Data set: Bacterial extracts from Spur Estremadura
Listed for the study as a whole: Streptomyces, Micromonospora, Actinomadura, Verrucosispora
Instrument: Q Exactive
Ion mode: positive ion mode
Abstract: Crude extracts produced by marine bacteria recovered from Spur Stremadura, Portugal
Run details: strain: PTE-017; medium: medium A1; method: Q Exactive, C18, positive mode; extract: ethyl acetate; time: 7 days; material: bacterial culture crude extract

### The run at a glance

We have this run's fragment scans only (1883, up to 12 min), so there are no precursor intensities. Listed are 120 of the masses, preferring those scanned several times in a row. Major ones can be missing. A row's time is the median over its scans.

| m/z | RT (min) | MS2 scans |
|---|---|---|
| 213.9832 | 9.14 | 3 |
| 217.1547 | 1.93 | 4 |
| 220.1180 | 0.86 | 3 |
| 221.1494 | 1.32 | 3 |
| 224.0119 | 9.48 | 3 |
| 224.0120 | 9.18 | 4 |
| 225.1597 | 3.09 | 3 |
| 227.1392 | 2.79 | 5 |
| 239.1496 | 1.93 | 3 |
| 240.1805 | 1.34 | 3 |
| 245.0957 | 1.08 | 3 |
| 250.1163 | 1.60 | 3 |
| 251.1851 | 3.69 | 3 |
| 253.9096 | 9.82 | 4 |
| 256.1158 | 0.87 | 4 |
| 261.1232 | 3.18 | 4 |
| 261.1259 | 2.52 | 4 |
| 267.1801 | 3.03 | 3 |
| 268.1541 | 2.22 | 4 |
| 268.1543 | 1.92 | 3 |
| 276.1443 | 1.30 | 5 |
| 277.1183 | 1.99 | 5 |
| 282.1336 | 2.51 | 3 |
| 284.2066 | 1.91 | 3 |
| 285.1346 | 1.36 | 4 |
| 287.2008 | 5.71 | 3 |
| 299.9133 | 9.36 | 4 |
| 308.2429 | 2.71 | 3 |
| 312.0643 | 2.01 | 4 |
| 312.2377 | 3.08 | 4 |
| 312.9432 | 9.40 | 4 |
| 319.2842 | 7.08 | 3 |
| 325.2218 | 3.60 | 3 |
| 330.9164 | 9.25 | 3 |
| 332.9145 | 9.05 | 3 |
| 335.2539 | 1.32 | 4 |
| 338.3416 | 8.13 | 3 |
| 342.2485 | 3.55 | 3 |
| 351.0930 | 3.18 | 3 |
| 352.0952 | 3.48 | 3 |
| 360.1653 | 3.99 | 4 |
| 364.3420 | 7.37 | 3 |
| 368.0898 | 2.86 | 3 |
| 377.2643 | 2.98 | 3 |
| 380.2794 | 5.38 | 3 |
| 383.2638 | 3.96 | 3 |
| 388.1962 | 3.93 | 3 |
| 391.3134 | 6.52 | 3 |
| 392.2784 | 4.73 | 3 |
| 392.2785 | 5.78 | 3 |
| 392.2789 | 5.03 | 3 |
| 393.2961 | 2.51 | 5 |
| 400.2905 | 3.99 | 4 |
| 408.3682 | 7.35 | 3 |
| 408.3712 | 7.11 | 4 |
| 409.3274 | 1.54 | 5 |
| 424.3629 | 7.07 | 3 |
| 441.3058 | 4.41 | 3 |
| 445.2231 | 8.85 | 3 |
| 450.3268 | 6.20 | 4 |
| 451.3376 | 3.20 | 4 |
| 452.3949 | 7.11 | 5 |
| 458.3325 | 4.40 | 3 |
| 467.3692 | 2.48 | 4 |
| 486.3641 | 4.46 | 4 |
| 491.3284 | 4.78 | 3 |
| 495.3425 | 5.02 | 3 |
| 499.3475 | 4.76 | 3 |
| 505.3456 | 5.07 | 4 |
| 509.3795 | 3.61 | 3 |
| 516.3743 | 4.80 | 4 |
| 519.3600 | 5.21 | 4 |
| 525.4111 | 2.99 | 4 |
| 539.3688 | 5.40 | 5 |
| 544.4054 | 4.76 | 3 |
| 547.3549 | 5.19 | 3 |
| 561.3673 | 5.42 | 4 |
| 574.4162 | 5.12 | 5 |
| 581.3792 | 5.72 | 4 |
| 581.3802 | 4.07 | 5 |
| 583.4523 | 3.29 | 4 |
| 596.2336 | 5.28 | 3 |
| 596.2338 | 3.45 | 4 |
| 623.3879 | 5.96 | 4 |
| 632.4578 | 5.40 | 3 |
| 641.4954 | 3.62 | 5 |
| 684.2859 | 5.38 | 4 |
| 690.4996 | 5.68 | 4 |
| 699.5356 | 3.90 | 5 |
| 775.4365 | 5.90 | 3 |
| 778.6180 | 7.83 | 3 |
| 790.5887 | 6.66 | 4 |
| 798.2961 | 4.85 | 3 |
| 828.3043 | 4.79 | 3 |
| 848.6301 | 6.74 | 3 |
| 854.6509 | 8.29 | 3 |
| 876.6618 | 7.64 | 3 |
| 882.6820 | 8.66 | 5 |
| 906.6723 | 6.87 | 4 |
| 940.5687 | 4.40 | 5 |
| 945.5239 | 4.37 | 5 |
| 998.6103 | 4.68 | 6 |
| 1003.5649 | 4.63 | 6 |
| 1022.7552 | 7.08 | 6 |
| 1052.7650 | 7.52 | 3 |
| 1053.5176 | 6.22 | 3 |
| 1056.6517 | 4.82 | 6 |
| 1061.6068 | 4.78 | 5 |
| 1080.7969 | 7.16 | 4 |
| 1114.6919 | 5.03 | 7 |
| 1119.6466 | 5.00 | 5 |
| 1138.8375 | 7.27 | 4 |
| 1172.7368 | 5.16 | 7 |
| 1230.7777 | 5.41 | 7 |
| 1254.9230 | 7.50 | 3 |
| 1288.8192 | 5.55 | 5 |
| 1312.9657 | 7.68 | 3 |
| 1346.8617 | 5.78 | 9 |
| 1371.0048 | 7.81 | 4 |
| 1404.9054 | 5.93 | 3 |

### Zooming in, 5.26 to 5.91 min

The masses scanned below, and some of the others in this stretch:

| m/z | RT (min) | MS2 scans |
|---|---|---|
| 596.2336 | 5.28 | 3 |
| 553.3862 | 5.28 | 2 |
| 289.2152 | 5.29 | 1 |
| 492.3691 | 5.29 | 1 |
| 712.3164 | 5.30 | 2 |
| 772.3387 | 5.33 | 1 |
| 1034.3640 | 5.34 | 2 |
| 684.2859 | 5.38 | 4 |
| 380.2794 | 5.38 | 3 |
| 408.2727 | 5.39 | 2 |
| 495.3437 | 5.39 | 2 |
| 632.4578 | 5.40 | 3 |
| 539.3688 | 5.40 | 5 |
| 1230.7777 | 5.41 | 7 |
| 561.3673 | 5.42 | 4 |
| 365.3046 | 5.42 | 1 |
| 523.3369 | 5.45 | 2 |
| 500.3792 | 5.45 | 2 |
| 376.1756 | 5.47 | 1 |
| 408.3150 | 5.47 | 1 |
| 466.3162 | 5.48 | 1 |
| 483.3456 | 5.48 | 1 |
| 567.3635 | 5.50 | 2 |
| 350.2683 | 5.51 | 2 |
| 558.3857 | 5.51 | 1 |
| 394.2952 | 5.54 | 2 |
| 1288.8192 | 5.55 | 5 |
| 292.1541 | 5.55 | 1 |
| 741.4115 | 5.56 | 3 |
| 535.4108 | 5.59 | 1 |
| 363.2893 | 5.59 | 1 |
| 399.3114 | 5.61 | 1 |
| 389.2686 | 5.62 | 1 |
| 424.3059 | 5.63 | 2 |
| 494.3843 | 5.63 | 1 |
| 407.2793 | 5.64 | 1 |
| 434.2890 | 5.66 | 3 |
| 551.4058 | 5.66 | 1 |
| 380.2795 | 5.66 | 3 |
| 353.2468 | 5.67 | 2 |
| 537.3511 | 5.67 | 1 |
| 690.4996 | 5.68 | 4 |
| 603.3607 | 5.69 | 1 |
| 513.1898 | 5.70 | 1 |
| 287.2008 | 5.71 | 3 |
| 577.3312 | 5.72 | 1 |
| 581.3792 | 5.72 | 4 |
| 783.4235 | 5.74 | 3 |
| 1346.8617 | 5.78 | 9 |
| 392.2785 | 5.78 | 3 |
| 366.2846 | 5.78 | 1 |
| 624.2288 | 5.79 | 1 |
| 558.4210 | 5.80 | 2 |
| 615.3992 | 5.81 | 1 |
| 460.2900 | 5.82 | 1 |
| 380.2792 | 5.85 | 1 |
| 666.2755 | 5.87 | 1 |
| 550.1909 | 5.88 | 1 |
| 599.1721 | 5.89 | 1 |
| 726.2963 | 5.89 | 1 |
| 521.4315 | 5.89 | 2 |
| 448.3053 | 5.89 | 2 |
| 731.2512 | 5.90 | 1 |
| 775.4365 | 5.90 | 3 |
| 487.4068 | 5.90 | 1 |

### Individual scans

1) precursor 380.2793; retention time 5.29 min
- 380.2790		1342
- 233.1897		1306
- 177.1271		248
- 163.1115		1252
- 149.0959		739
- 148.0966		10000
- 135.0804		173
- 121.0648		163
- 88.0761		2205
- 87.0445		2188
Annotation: Ion formula C22H38NO4+; adduct and structure open. Estimated probability 0.99.
Fragment ions: 87.0445 C4H7O2+; 88.0761 C4H10NO+; 148.0966 C6H14NO3+; 149.0959 C10H13O+; 163.1115 C11H15O+; 233.1897 C16H25O+; 380.2790 C22H38NO4+ precursor

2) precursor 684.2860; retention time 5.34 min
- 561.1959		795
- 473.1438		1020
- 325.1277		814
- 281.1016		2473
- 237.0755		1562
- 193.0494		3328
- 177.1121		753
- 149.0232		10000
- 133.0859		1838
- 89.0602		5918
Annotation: Likely formula C32H42O15 ([M+NH4]+, ion C32H46NO15+). Estimated probability 0.95. Class: Benzene and substituted derivatives.
Fragment ions: 89.0602 C4H9O2+; 133.0859 C6H13O3+; 149.0232 C8H5O3+; 177.1121 C8H17O4+; 193.0494 C10H9O4+; 237.0755 C12H13O5+; 281.1016 C14H17O6+; 325.1277 C16H21O7+
Ranked candidates for C32H42O15 [M+NH4]+: O=C(OCCOCCO)c1ccccc1C(=O)OCCOCCOC(=O)c1ccccc1C(=O)OCCOCCOCCOCCO (in silico) 16%; something else 84%

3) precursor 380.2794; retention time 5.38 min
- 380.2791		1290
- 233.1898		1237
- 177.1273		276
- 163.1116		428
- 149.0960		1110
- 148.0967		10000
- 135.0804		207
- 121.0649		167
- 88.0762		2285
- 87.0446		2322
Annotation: Ion formula C22H38NO4+; adduct and structure open. Estimated probability 0.99.
Fragment ions: 87.0446 C4H7O2+; 88.0762 C4H10NO+; 148.0967 C6H14NO3+; 149.0960 C10H13O+; 163.1116 C11H15O+; 233.1898 C16H25O+; 380.2791 C22H38NO4+ precursor

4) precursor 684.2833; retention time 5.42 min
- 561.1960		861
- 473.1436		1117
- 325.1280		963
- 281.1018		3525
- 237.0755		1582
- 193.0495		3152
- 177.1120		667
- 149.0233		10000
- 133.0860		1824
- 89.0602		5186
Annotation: Likely formula C32H42O15 ([M+NH4]+, ion C32H46NO15+). Estimated probability 0.95. Class: Benzene and substituted derivatives.
Fragment ions: 89.0602 C4H9O2+; 133.0860 C6H13O3+; 149.0233 C8H5O3+; 177.1120 C8H17O4+; 193.0495 C10H9O4+; 237.0755 C12H13O5+; 281.1018 C14H17O6+; 325.1280 C16H21O7+
Ranked candidates for C32H42O15 [M+NH4]+: O=C(OCCOCCO)c1ccccc1C(=O)OCCOCCOC(=O)c1ccccc1C(=O)OCCOCCOCCOCCO (in silico) 16%; something else 84%

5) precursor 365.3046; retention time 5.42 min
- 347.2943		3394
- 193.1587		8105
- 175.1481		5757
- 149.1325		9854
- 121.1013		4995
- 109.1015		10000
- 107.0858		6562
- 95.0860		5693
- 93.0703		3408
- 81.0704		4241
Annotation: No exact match. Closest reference: FA 20:2 ([M+H]+ 309.2788), shifted by +56.0262 (+C3H4O). That gives C23H40O3 ([M+H]+). The scaffold is a hypothesis.
Fragment ions: 81.0704 C6H9+; 93.0703 C7H9+; 95.0860 C7H11+; 107.0858 C8H11+; 109.1015 C8H13+; 121.1013 C9H13+; 149.1325 C11H17+; 175.1481 C13H19+; 193.1587 C13H21O+; 347.2943 C23H39O2+

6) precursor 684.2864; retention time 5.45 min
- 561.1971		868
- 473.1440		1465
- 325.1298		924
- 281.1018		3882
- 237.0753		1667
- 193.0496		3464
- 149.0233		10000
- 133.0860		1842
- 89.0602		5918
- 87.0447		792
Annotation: Likely formula C32H42O15 ([M+NH4]+, ion C32H46NO15+). Estimated probability 0.95. Class: Benzene and substituted derivatives.
Fragment ions: 87.0447 C4H7O2+; 89.0602 C4H9O2+; 133.0860 C6H13O3+; 149.0233 C8H5O3+; 193.0496 C10H9O4+; 237.0753 C12H13O5+; 281.1018 C14H17O6+; 325.1298 C16H21O7+
Ranked candidates for C32H42O15 [M+NH4]+: O=C(OCCOCCO)c1ccccc1C(=O)OCCOCCOC(=O)c1ccccc1C(=O)OCCOCCOCCOCCO (in silico) 16%; something else 84%

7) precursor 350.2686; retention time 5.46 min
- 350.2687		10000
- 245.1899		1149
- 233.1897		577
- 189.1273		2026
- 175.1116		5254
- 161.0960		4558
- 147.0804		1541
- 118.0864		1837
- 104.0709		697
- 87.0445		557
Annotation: Best ion formula, uncertain: C21H36NO3+. Estimated probability 0.88.
Fragment ions: 87.0445 C4H7O2+; 104.0709 C4H10NO2+; 118.0864 C5H12NO2+; 147.0804 C10H11O+; 161.0960 C11H13O+; 175.1116 C12H15O+; 189.1273 C13H17O+; 233.1897 C16H25O+; 245.1899 C17H25O+; 350.2687 C21H36NO3+ precursor

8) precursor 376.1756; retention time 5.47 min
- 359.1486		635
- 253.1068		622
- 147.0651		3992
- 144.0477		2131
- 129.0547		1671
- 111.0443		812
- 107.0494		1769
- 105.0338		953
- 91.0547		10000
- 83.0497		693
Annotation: Likely formula C20H22O6 ([M+NH4]+, ion C20H26NO6+). Estimated probability 0.97.
Fragment ions: 83.0497 C5H7O+; 91.0547 C7H7+; 105.0338 C7H5O+; 107.0494 C7H7O+; 111.0443 C6H7O2+; 129.0547 C6H9O3+; 147.0651 C6H11O4+; 253.1068 C13H17O5+; 359.1486 C20H23O6+
Ranked candidates for C20H22O6 [M+NH4]+: OCC(O)C1OC(c2ccccc2)OC2COC(c3ccccc3)OC21 15%; OCC1OC(c2ccccc2)OC2C(CO)OC(c3ccccc3)OC12 9%; OCC1OC(c2ccccc2)OCC(O)C2OC(c3ccccc3)OC12 6%; OC1COC(c2ccccc2)OCC2OC(c3ccccc3)OC2C1O 5%; OC1COC(c2ccccc2)OC(C2COC(c3ccccc3)O2)C1O 5%; something else 60%

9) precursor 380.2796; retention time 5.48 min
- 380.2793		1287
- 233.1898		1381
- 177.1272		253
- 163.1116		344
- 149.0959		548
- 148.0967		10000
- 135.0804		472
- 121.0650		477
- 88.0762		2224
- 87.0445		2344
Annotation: Best ion formula, uncertain: C22H38NO4+. Estimated probability 0.90.
Fragment ions: 87.0445 C4H7O2+; 88.0762 C4H10NO+; 121.0650 C8H9O+; 135.0804 C9H11O+; 148.0967 C6H14NO3+; 149.0959 C10H13O+; 233.1898 C16H25O+; 380.2793 C22H38NO4+ precursor

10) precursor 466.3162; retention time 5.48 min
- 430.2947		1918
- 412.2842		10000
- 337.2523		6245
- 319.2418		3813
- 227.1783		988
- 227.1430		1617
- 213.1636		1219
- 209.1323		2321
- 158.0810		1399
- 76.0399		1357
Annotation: Neutral formula C26H43NO6 ([M+H]+); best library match glycocholic acid, SMILES CC(CCC(=O)NCC(=O)O)C1CCC2C3C(O)CC4CC(O)CCC4(C)C3CC(O)C12C. Compound class: Steroids and steroid derivatives.
Fragment ions: 76.0399 C2H6NO2+; 158.0810 C7H12NO3+ from *C(C)CCC(=O)NCC(=O)O; 209.1323 C16H17+; 213.1636 C16H21+; 227.1430 C16H19O+; 227.1783 C17H23+; 319.2418 C24H31+; 337.2523 C24H33O+; 412.2842 C26H38NO3+; 430.2947 C26H40NO4+

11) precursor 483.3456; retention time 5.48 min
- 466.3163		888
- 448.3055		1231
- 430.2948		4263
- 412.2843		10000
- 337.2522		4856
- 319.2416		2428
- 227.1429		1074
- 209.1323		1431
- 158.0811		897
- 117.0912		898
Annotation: Tentative: glycocholic acid (C26H43NO6, [M+NH4]+), CC(CCC(=O)NCC(=O)O)C1CCC2C3C(O)CC4CC(O)CCC4(C)C3CC(O)C12C, or a close isomer. Class: Lipids and lipid-like molecules > Steroids and steroid derivatives.
Fragment ions: 158.0811 C7H12NO3+; 209.1323 C16H17+; 227.1429 C16H19O+; 319.2416 C24H31+; 337.2522 C24H33O+; 412.2843 C26H38NO3+; 430.2948 C26H40NO4+

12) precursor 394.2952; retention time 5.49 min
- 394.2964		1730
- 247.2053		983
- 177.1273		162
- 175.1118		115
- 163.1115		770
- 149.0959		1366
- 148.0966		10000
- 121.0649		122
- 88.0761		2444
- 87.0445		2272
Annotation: Best ion formula, uncertain: C23H40NO4+. Estimated probability 0.86.
Fragment ions: 87.0445 C4H7O2+; 88.0761 C4H10NO+; 148.0966 C6H14NO3+; 149.0959 C10H13O+; 163.1115 C11H15O+; 247.2053 C17H27O+; 394.2964 C23H40NO4+ precursor

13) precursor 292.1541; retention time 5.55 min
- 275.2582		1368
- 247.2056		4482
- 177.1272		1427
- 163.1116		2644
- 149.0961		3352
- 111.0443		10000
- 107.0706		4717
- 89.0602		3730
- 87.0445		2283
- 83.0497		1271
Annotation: Ion formula C16H22NO4+; adduct and structure open. Estimated probability 0.99.
Fragment ions: 83.0497 C5H7O+; 87.0445 C4H7O2+; 107.0706 C4H11O3+; 111.0443 C6H7O2+; 149.0961 C10H13O+; 163.1116 C11H15O+; 177.1272 C12H17O+

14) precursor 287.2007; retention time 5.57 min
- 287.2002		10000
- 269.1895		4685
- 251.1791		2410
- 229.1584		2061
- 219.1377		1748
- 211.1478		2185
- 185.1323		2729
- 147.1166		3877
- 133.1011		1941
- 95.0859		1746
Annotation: Ion formula C19H27O2+; adduct and structure open. Estimated probability 1.00.
Fragment ions: 95.0859 C7H11+; 133.1011 C10H13+; 147.1166 C11H15+; 185.1323 C14H17+; 211.1478 C16H19+; 219.1377 C14H19O2+; 229.1584 C16H21O+; 251.1791 C19H23+; 269.1895 C19H25O+; 287.2002 C19H27O2+ precursor
Ranked candidates for C19H26O2 [M+H]+: CC12CCC3C(CC=C4CCCCC43C)C1CC(=O)C2=O 6%; CC12CCC3C(CC=C4CCCC(=O)C43C)C1CCC2=O 4%; something else 90%

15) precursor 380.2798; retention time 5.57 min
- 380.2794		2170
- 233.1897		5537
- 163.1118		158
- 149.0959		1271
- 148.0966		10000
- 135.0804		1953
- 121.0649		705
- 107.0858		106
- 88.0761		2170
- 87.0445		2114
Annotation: Best ion formula, uncertain: C22H38NO4+. Estimated probability 0.90.
Fragment ions: 87.0445 C4H7O2+; 88.0761 C4H10NO+; 121.0649 C8H9O+; 135.0804 C9H11O+; 148.0966 C6H14NO3+; 149.0959 C10H13O+; 233.1897 C16H25O+; 380.2794 C22H38NO4+ precursor

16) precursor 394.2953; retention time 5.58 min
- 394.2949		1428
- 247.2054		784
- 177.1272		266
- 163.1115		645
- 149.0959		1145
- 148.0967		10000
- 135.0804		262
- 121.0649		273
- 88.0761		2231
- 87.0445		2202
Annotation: Best ion formula, uncertain: C23H40NO4+. Estimated probability 0.86.
Fragment ions: 87.0445 C4H7O2+; 88.0761 C4H10NO+; 148.0967 C6H14NO3+; 149.0959 C10H13O+; 163.1115 C11H15O+; 247.2054 C17H27O+; 394.2949 C23H40NO4+ precursor

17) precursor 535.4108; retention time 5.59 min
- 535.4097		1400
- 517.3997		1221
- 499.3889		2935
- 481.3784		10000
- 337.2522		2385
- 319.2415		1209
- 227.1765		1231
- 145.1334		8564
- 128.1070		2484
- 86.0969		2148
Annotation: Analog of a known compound (CC(C)CNC(=O)CCC(C)C1CCC2C3C(O)CC4CC(O)CCC4(C)C3CC(O)C12C); mass difference +71.0371, +C3H5NO. Formula C31H54N2O5, [M+H]+. The formula is firmer than the structure.
Fragment ions: 128.1070 C7H14NO+; 145.1334 C7H17N2O+; 227.1765 C12H23N2O2+; 481.3784 C31H49N2O2+; 499.3889 C31H51N2O3+; 517.3997 C31H53N2O4+; 535.4097 C31H55N2O5+ precursor

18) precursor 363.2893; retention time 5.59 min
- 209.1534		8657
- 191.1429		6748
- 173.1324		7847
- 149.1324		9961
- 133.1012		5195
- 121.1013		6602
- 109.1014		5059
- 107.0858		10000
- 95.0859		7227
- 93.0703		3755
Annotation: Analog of FA 20:3; mass difference +56.0262, +C3H4O. Ion C23H39O3+, neutral C23H38O3. The scaffold is a hypothesis.
Fragment ions: 93.0703 C7H9+; 95.0859 C7H11+; 107.0858 C8H11+; 109.1014 C8H13+; 121.1013 C9H13+; 133.1012 C10H13+; 149.1324 C11H17+; 173.1324 C13H17+; 191.1429 C13H19O+; 209.1534 C13H21O2+

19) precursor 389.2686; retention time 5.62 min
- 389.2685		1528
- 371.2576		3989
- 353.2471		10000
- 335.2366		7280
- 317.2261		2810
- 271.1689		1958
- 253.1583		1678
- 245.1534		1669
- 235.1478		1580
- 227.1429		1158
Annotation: Ion formula C24H37O4+; adduct and structure open. Estimated probability 1.00. Class: Steroids and steroid derivatives.
Fragment ions: 227.1429 C16H19O+; 245.1534 C16H21O2+; 271.1689 C18H23O2+; 317.2261 C24H29+; 335.2366 C24H31O+; 353.2471 C24H33O2+; 371.2576 C24H35O3+; 389.2685 C24H37O4+ precursor

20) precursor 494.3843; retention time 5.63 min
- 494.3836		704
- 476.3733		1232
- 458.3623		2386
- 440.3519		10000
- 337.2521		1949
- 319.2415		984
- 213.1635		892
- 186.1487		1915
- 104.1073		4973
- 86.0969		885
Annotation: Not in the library, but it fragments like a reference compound (CC(CCC(=O)OCC(C)(C)N)C1CCC2C3C(O)CC4CC(O)CCC4(C)C3CC(O)C12C) offset by +14.0157 = +CH2. Formula C29H51NO5, [M+H]+. Suggests one more CH2 (methylated form or homolog). The scaffold is a hypothesis.
Fragment ions: 86.0969 C5H12N+; 104.1073 C5H14NO+; 186.1487 C10H20NO2+; 213.1635 C16H21+; 440.3519 C29H46NO2+; 458.3623 C29H48NO3+; 476.3733 C29H50NO4+; 494.3836 C29H52NO5+ precursor

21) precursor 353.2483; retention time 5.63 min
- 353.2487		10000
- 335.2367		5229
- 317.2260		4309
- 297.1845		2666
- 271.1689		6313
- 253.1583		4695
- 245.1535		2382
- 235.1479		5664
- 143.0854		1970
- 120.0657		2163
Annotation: Ion formula C24H33O2+; adduct and structure open. Estimated probability 0.99. Class: Steroids and steroid derivatives.
Fragment ions: 143.0854 C11H11+; 235.1479 C18H19+; 245.1535 C16H21O2+; 253.1583 C18H21O+; 271.1689 C18H23O2+; 297.1845 C20H25O2+; 317.2260 C24H29+; 335.2367 C24H31O+; 353.2487 C24H33O2+ precursor

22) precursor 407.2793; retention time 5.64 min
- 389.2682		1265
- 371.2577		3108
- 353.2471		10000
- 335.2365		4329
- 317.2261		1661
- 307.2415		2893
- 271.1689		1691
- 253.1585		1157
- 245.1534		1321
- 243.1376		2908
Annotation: [M+H]+ of 3-alpha-7-beta-12-keto (C24H38O5); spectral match. CC(CCC(=O)O)C1CCC2C3C(O)CC4CC(O)CCC4(C)C3CC(=O)C12C. Belongs to Lipids and lipid-like molecules > Steroids and steroid derivatives.
Fragment ions: 245.1534 C16H21O2+; 307.2415 C23H31+; 317.2261 C24H29+; 335.2365 C24H31O+; 353.2471 C24H33O2+; 371.2577 C24H35O3+; 389.2682 C24H37O4+

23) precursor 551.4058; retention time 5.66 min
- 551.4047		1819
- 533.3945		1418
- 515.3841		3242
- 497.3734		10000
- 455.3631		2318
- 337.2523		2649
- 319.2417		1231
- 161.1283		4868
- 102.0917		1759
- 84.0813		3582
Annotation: Level 3: related to the [M+H]+ ion of a known compound, CC(CCC(=O)OCC(C)(C)N)C1CCC2C3C(O)CC4CC(O)CCC4(C)C3CC(O)C12C, with +C3H5NO (+71.0371 Da). Formula C31H54N2O6, [M+H]+. The link is tentative.
Fragment ions: 161.1283 C7H17N2O2+; 497.3734 C31H49N2O3+; 515.3841 C31H51N2O4+; 533.3945 C31H53N2O5+; 551.4047 C31H55N2O6+ precursor

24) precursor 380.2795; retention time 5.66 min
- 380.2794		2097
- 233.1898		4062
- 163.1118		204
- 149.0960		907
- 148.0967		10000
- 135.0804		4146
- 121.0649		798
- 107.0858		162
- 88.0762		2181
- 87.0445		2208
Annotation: Ion formula C22H38NO4+; adduct and structure open. Estimated probability 0.99.
Fragment ions: 87.0445 C4H7O2+; 88.0762 C4H10NO+; 121.0649 C8H9O+; 135.0804 C9H11O+; 148.0967 C6H14NO3+; 149.0960 C10H13O+; 233.1898 C16H25O+; 380.2794 C22H38NO4+ precursor

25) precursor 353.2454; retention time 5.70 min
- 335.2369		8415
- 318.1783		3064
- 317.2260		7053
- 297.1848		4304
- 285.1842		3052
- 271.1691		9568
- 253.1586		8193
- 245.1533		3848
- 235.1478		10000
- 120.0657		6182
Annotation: Ion formula C24H33O2+; adduct and structure open. Estimated probability 0.99. Class: Steroids and steroid derivatives.
Fragment ions: 235.1478 C18H19+; 245.1533 C16H21O2+; 253.1586 C18H21O+; 271.1691 C18H23O2+; 285.1842 C19H25O2+; 297.1848 C20H25O2+; 317.2260 C24H29+; 335.2369 C24H31O+

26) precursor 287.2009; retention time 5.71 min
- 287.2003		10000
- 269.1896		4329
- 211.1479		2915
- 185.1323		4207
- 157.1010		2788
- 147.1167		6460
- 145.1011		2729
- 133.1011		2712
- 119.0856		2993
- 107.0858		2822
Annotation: Ion formula C19H27O2+; adduct and structure open. Estimated probability 1.00.
Fragment ions: 107.0858 C8H11+; 119.0856 C9H11+; 133.1011 C10H13+; 145.1011 C11H13+; 147.1167 C11H15+; 157.1010 C12H13+; 185.1323 C14H17+; 211.1479 C16H19+; 269.1896 C19H25O+; 287.2003 C19H27O2+ precursor

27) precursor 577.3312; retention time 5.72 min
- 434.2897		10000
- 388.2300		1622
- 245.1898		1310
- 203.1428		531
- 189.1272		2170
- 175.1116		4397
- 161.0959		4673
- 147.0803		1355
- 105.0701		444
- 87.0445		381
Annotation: Candidate ion formulas, none certain: C31H49N2O6S+, score 0.19.

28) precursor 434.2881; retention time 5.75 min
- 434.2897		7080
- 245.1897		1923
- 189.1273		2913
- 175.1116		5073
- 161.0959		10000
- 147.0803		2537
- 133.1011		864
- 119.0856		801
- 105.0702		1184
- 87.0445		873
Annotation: Fragments with one fitting formula: 133.1011 C10H13+, 119.0856 C9H11+, 105.0702 C8H9+, 87.0445 C4H7O2+. Candidate ion formulas, none certain: C25H40NO5+, score 0.45. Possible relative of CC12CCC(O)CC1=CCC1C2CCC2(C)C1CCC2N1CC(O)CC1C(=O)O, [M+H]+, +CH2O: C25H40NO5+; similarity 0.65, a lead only.

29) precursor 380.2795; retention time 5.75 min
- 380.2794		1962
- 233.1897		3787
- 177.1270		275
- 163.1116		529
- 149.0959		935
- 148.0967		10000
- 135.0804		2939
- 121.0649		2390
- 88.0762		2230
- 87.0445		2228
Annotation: Best ion formula, uncertain: C22H38NO4+. Estimated probability 0.90.
Fragment ions: 87.0445 C4H7O2+; 88.0762 C4H10NO+; 121.0649 C8H9O+; 135.0804 C9H11O+; 148.0967 C6H14NO3+; 149.0959 C10H13O+; 163.1116 C11H15O+; 233.1897 C16H25O+; 380.2794 C22H38NO4+ precursor

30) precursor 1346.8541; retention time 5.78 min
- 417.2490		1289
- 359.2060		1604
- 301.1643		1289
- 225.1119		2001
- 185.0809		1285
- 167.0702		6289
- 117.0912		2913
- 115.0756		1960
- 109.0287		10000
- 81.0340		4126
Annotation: Fragments with one fitting formula: 117.0912 C6H13O2+, 115.0756 C6H11O2+, 109.0287 C6H5O2+, 81.0340 C5H5O+.

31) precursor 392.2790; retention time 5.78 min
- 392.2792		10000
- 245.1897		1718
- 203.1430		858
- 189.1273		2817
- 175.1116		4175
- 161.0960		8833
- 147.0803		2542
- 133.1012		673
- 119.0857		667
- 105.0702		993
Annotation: Level 4: C23H38NO4+.
Fragment ions: 105.0702 C8H9+; 119.0857 C9H11+; 133.1012 C10H13+; 147.0803 C10H11O+; 161.0960 C11H13O+; 175.1116 C12H15O+; 189.1273 C13H17O+; 203.1430 C14H19O+; 245.1897 C17H25O+; 392.2792 C23H38NO4+ precursor

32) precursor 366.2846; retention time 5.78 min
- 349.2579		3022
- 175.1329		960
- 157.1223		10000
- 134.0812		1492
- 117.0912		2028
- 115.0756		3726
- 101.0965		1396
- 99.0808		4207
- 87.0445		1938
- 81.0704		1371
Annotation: Ion formula C18H40NO6+; adduct and structure open. Estimated probability 0.99.
Fragment ions: 81.0704 C6H9+; 87.0445 C4H7O2+; 99.0808 C6H11O+; 101.0965 C6H13O+; 115.0756 C6H11O2+; 117.0912 C6H13O2+; 157.1223 C9H17O2+; 175.1329 C9H19O3+; 349.2579 C18H37O6+

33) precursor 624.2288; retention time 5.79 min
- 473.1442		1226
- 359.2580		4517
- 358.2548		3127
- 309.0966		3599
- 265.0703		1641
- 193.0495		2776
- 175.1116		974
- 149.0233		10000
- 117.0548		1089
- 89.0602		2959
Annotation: Likely formula C29H34O14 ([M+NH4]+, ion C29H38NO14+). Estimated probability 0.74.
Fragment ions: 89.0602 C4H9O2+; 117.0548 C5H9O3+; 149.0233 C8H5O3+; 175.1116 C12H15O+; 193.0495 C10H9O4+; 265.0703 C13H13O6+; 309.0966 C15H17O7+; 359.2580 C23H35O3+; 473.1442 C24H25O10+

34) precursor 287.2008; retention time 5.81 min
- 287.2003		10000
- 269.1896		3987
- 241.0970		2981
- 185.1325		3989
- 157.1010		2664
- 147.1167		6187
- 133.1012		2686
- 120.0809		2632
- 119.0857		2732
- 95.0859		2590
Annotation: Level 4: C19H27O2+.
Fragment ions: 95.0859 C7H11+; 119.0857 C9H11+; 133.1012 C10H13+; 147.1167 C11H15+; 157.1010 C12H13+; 185.1325 C14H17+; 269.1896 C19H25O+; 287.2003 C19H27O2+ precursor

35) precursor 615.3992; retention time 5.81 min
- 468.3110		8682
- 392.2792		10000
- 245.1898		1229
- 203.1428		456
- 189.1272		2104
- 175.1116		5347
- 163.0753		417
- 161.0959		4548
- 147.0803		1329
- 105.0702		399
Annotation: Best ion formula, uncertain: C35H55N2O7+. Estimated probability 0.61.
Fragment ions: 147.0803 C10H11O+; 161.0959 C11H13O+; 163.0753 C10H11O2+; 175.1116 C12H15O+; 189.1272 C13H17O+; 203.1428 C14H19O+; 245.1898 C17H25O+; 392.2792 C23H38NO4+; 468.3110 C29H42NO4+

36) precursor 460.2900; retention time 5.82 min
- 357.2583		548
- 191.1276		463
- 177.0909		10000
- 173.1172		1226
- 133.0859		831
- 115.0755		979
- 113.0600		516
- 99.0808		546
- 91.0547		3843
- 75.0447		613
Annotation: Candidate ion formulas, none certain: C23H42NO8+, score 0.88. Top candidate: [M+NH4]+ of C23H38O8. If C23H42NO8+: assigned product ions: 191.1276 C9H19O4+, 177.0909 C11H13O2+, 173.1172 C9H17O3+, 133.0859 C6H13O3+, 115.0755 C6H11O2+, 113.0600 C6H9O2+, 99.0808 C6H11O+, 91.0547 C7H7+, 75.0447 C3H7O2+.

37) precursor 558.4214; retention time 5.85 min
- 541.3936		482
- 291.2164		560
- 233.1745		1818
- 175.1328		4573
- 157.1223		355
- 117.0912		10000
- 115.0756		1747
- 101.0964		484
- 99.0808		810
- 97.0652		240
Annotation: Tentatively PPG (9), CC(O)COC(C)COC(C)COC(C)COC(C)COC(C)COC(C)COC(C)COC(C)CO (C27H56O10, [M+NH4]+). Estimated probability 0.67. Class: Organooxygen compounds.
Fragment ions: 99.0808 C6H11O+; 101.0964 C6H13O+; 115.0756 C6H11O2+; 117.0912 C6H13O2+; 175.1328 C9H19O3+; 233.1745 C12H25O4+; 291.2164 C15H31O5+; 541.3936 C27H57O10+
Ranked candidates for C27H56O10 [M+NH4]+: PPG (9), CC(O)COC(C)COC(C)COC(C)COC(C)COC(C)COC(C)COC(C)COC(C)CO 67%; something else 33%

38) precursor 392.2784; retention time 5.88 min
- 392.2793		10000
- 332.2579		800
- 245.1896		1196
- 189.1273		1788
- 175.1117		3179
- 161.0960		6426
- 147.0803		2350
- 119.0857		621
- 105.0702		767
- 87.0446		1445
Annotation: Mass differences fit C2H4O2 to 332.2579. Candidate ion formulas, none certain: C23H38NO4+, score 0.77. If C23H38NO4+: peaks explained: 332.2579 C21H34NO2+, 245.1896 C17H25O+, 189.1273 C13H17O+, 175.1117 C12H15O+, 161.0960 C11H13O+, 147.0803 C10H11O+, 119.0857 C9H11+, 105.0702 C8H9+, 87.0446 C4H7O2+. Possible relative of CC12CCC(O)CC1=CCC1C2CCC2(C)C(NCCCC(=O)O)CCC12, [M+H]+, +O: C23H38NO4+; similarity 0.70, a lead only.

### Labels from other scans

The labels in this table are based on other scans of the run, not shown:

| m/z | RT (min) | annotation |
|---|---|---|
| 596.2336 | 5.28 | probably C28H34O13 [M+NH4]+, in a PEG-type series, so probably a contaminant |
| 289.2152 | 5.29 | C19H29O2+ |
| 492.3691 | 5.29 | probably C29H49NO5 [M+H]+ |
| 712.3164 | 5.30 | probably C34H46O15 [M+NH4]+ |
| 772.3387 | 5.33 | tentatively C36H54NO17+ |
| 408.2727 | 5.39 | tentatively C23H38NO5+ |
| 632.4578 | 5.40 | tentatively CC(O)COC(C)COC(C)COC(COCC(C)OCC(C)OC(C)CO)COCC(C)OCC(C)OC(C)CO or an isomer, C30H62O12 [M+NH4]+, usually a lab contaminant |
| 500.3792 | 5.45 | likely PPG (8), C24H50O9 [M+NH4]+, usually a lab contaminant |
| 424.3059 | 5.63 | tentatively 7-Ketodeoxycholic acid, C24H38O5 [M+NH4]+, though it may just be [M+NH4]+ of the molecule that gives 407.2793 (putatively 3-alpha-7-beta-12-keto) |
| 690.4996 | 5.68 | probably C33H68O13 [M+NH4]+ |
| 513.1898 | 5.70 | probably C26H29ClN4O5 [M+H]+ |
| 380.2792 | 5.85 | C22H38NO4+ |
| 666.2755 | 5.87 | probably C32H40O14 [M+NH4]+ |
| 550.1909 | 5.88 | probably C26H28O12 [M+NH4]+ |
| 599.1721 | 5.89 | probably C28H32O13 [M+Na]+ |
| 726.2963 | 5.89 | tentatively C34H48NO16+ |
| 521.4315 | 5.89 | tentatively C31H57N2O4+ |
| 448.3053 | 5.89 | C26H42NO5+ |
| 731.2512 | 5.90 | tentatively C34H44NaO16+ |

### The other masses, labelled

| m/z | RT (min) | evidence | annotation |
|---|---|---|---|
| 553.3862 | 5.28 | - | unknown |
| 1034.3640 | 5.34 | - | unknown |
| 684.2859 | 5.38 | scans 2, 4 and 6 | probably C32H42O15 [M+NH4]+, in a PEG-type series, so probably a contaminant |
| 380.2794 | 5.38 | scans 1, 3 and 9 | C22H38NO4+ |
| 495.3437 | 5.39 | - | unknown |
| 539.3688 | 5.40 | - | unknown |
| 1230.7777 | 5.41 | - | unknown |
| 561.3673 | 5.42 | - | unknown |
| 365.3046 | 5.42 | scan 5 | probably C23H40O3 [M+H]+ |
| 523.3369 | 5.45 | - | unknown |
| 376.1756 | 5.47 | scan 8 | probably C20H22O6 [M+NH4]+ |
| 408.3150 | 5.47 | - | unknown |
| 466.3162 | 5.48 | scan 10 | putatively glycocholic acid, C26H43NO6 [M+H]+ |
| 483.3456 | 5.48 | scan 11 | tentatively glycocholic acid or an isomer, C26H43NO6 [M+NH4]+ |
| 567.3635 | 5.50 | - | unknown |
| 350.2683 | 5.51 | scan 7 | tentatively C21H36NO3+ |
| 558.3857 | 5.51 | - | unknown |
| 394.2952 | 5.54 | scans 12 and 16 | tentatively C23H40NO4+ |
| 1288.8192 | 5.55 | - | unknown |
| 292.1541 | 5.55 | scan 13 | C16H22NO4+ |
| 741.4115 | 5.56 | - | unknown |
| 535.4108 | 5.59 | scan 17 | probably C31H54N2O5 [M+H]+ |
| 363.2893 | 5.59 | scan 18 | C23H39O3+ |
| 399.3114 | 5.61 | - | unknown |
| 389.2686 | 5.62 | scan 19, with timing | probably [M+H-H2O]+ of the molecule that gives 407.2793 (putatively 3-alpha-7-beta-12-keto) |
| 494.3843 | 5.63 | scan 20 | probably C29H51NO5 [M+H]+ |
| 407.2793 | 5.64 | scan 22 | putatively 3-alpha-7-beta-12-keto, C24H38O5 [M+H]+ |
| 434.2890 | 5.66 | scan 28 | unknown |
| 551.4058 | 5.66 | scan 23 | probably C31H54N2O6 [M+H]+ |
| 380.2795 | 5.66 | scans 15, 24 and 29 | tentatively C22H38NO4+ |
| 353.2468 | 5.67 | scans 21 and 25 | C24H33O2+ |
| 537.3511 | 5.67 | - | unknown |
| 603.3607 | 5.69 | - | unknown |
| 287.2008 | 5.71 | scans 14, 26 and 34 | C19H27O2+ |
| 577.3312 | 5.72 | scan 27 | unknown |
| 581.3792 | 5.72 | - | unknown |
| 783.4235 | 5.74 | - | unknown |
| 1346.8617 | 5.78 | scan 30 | unknown |
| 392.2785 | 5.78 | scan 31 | C23H38NO4+ |
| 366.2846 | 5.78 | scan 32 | C18H40NO6+ |
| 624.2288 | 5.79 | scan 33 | probably C29H34O14 [M+NH4]+ |
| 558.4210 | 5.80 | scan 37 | tentatively PPG (9), C27H56O10 [M+NH4]+, usually a lab contaminant |
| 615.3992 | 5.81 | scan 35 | tentatively C35H55N2O7+ |
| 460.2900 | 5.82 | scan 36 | unknown |
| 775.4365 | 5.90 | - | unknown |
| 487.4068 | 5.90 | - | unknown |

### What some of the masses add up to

- At 5.64 min, 2 masses probably come from one molecule, putatively 3-alpha-7-beta-12-keto (C24H38O5): 407.2793 [M+H]+ and 389.2686 [M+H-H2O]+.